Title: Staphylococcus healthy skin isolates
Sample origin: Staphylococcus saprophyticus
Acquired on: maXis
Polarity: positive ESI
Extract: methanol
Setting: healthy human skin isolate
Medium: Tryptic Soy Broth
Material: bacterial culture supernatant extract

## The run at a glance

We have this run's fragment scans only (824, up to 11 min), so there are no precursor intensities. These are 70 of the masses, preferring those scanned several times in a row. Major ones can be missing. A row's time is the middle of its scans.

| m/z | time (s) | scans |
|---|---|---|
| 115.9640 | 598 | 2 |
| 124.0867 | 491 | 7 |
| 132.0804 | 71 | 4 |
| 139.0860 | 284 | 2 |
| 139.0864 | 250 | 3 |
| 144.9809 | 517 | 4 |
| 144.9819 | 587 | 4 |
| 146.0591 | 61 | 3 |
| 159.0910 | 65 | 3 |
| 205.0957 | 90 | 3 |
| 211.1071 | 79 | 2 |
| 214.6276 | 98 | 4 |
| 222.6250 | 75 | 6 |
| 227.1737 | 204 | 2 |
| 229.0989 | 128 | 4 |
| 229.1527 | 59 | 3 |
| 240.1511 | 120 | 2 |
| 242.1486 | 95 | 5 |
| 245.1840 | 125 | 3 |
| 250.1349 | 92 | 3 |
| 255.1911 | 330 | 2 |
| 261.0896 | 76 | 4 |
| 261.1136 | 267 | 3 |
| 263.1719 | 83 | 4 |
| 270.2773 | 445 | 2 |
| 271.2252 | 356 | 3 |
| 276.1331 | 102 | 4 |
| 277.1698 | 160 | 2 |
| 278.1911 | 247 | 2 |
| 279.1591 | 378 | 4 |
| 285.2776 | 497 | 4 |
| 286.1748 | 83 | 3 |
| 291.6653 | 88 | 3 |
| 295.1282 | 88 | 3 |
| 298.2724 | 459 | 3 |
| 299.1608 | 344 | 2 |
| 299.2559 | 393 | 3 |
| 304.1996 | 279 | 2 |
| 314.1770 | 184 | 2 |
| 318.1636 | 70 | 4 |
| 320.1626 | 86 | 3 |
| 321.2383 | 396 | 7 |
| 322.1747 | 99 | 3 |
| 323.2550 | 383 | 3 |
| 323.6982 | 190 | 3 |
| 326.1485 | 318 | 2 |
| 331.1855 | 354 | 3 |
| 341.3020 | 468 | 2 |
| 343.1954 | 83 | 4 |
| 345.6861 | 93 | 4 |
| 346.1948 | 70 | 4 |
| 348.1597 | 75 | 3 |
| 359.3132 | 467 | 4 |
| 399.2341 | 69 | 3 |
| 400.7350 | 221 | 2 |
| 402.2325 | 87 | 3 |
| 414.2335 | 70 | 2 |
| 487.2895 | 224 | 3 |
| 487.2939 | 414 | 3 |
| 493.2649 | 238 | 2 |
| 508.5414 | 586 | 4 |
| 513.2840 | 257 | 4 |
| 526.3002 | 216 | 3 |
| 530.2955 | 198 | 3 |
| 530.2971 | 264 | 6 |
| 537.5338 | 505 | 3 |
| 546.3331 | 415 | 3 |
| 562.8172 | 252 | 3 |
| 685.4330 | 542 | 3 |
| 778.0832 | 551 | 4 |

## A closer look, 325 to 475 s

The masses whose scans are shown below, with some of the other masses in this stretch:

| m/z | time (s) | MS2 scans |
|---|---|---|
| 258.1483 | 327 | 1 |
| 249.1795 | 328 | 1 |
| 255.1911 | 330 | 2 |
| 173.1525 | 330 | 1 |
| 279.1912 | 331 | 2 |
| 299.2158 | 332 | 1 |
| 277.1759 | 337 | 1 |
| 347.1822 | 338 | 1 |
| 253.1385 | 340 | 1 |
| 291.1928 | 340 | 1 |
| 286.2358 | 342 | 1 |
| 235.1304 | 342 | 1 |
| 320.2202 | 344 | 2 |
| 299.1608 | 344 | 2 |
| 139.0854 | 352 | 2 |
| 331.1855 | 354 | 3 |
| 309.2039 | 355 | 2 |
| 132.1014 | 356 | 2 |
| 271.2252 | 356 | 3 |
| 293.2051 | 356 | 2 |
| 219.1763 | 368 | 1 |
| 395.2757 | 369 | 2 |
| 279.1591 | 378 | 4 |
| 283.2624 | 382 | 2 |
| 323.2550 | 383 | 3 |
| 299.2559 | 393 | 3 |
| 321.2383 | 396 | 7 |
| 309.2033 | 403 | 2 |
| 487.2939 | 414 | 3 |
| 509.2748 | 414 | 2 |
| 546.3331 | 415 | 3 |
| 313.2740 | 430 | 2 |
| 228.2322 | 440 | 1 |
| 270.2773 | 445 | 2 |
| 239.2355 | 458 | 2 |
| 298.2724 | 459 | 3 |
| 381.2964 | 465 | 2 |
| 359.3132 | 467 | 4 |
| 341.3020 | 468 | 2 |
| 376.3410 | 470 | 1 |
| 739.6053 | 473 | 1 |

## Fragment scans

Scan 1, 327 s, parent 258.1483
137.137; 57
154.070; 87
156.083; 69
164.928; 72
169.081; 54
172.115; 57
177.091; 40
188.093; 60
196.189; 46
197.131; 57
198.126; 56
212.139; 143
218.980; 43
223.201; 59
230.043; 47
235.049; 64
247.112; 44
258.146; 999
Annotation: Best ion formula, uncertain: C16H20NO2+. This scan alone may not settle the call.

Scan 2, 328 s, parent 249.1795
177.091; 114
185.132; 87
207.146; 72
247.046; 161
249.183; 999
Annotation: Best ion formula, uncertain: C14H26NaO2+. This ion alone may not settle the call.

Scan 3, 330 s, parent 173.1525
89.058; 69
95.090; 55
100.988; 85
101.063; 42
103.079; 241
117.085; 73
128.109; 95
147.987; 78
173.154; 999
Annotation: Best ion formula, uncertain: C10H21O2+.

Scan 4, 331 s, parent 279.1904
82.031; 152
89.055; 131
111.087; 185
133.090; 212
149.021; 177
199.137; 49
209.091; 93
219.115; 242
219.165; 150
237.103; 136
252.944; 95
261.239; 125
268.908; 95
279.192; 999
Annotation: Best ion formula, uncertain: C15H28NaO3+. This ion alone may not settle the call.

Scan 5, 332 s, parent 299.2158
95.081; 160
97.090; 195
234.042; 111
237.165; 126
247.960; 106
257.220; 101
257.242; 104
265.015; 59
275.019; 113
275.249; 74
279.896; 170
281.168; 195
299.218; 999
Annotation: Best ion formula, uncertain: C15H32NaO4+. This ion alone may not settle the call.

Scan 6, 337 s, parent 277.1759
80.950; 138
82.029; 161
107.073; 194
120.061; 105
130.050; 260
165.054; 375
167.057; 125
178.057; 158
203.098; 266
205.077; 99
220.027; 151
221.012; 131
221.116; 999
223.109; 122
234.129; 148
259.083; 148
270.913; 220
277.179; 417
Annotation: Best ion formula, uncertain: C17H25O3+. This scan alone may not settle the call. Much of the strong signal is not assigned to this ion.

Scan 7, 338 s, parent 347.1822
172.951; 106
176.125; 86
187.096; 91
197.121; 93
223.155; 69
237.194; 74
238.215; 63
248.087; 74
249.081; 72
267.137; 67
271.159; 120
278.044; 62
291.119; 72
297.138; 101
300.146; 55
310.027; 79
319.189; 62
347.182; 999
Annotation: Best ion formula, uncertain: C18H28NaO5+. This ion alone may not settle the call.

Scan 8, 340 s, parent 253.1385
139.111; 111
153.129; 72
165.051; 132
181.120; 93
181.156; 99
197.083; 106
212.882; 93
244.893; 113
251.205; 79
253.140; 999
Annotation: Tentatively Dibutyl succinate, CCCCOC(=O)CCC(=O)OCCCC (C12H22O4, [M+Na]+). This ion alone may not settle the call. (p = 0.61).
Peak assignments: 153.129: C10H17O+ loss of C2H5NaO3; 165.051: C7H10NaO3+ loss of C5H12O; 181.156: C10H22NaO+ loss of C2O3; 253.140: C12H22NaO4+ (precursor)

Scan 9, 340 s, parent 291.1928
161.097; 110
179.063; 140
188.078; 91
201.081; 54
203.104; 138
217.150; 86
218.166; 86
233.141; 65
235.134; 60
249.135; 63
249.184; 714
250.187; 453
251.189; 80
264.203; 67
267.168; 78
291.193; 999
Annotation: Best ion formula, uncertain: C18H27O3+. (p = 0.89).
Peak assignments: 161.097: C11H13O+ loss of C7H14O2; 203.104: C13H15O2+ loss of C5H12O; 235.134: C14H19O3+ loss of C4H8; 249.184: C16H25O2+ loss of C2H2O; 291.193: C18H27O3+ (precursor)

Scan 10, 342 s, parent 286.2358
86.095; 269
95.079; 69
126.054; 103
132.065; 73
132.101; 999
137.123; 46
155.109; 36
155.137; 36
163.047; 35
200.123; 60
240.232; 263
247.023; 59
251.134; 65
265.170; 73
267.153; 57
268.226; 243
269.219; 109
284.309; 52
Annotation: Ion C16H32NO3+, likely [M+H]+ of C16H31NO3; structure open. This scan alone may not settle the call. (p = 0.91).
Peak assignments: 86.095: C5H12N+; 126.054: C6H8NO2+; 132.065: C5H10NO3+ loss of C11H22; 132.101: C6H14NO2+ loss of C10H18O; 240.232: C15H30NO+ loss of CH2O2; 268.226: C16H30NO2+ loss of H2O
Structure candidates for C16H31NO3 [M+H]+, most likely first: 2-(decanoylamino)hexanoic acid, CCCCCCCCCC(=O)NC(CCCC)C(=O)O (0.23); Leu-C10:0, CCCCCCCCCC(=O)NC(CC(C)C)C(=O)O (0.10); 2-(decanoylamino)-3-methylpentanoic acid, CCCCCCCCCC(=O)NC(C(=O)O)C(C)CC (in silico) (0.03); not listed (0.64)

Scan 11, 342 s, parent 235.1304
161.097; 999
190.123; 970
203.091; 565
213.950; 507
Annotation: Best ion formula, uncertain: C14H19O3+. This scan alone may not settle the call.

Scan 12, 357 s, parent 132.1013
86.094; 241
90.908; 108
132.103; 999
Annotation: Best ion formula, uncertain: C6H14NO2+. (p = 0.85).
Peak assignments: 86.094: C5H12N+ loss of CH2O2; 132.103: C6H14NO2+ (precursor)

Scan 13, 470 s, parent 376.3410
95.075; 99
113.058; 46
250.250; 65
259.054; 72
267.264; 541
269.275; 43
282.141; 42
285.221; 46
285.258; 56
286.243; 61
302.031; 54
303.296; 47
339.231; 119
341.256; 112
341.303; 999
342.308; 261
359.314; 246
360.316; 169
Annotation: A weak lead: MG 18:0, C21H42O4, [M+NH4]+. This scan alone may not settle the call. (p = 0.51).
Peak assignments: 113.058: C6H9O2+; 341.303: C21H41O3+ loss of H2O + NH3; 359.314: C21H43O4+ loss of NH3

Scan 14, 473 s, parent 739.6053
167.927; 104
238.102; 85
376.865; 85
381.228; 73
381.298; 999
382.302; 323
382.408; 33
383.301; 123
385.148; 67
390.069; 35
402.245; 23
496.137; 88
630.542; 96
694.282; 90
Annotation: Comes out with scan 13, and together they fit one molecule, C21H42O4, as [M+NH4]+ there and [2M+Na]+ here. The ion is then C42H84NaO8+.

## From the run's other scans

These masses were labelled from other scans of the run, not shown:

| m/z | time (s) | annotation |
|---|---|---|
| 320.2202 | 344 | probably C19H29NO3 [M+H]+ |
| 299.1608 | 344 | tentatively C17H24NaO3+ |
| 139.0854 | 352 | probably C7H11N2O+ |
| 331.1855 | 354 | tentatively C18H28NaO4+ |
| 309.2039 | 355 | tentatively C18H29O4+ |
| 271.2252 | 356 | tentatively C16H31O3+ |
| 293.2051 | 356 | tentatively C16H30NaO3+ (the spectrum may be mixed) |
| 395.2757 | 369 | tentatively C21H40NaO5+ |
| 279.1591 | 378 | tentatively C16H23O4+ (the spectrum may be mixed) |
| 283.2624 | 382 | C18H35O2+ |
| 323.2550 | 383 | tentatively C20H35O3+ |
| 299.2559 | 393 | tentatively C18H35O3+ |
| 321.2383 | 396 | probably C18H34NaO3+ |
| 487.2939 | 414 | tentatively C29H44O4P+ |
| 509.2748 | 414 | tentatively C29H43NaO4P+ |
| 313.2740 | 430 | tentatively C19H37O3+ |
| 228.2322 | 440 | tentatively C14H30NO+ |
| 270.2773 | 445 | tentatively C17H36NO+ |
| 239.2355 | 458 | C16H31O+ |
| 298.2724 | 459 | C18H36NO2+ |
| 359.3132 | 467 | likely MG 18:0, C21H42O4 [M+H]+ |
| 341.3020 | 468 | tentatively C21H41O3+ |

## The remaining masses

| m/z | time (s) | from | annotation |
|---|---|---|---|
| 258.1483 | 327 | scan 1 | tentatively C16H20NO2+ |
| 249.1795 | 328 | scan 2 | tentatively C14H26NaO2+ |
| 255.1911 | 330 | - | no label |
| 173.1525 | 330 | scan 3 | tentatively C10H21O2+ |
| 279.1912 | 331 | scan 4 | tentatively C15H28NaO3+ |
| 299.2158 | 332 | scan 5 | tentatively C15H32NaO4+ |
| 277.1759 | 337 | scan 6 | tentatively C17H25O3+ (the spectrum may be mixed) |
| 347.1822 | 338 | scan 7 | tentatively C18H28NaO5+ |
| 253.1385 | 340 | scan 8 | tentatively Dibutyl succinate, C12H22O4 [M+Na]+, usually a lab contaminant |
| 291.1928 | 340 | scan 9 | tentatively C18H27O3+ |
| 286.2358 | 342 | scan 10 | probably C16H31NO3 [M+H]+ |
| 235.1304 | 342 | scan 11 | tentatively C14H19O3+ |
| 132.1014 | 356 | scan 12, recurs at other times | tentatively C6H14NO2+ (perhaps background, or a peak's tail) |
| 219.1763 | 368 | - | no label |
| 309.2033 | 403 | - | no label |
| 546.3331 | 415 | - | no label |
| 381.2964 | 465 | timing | probably [M+Na]+ of the molecule that gives 359.3132 (likely MG 18:0) |
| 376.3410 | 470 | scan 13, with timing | probably [M+NH4]+ of the molecule that gives 359.3132 (likely MG 18:0) |
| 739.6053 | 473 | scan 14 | C42H84NaO8+ |

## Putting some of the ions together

- At 467 s, 3 masses probably come from one molecule, likely MG 18:0 (C21H42O4): 359.3132 [M+H]+, 381.2964 [M+Na]+ and 376.3410 [M+NH4]+.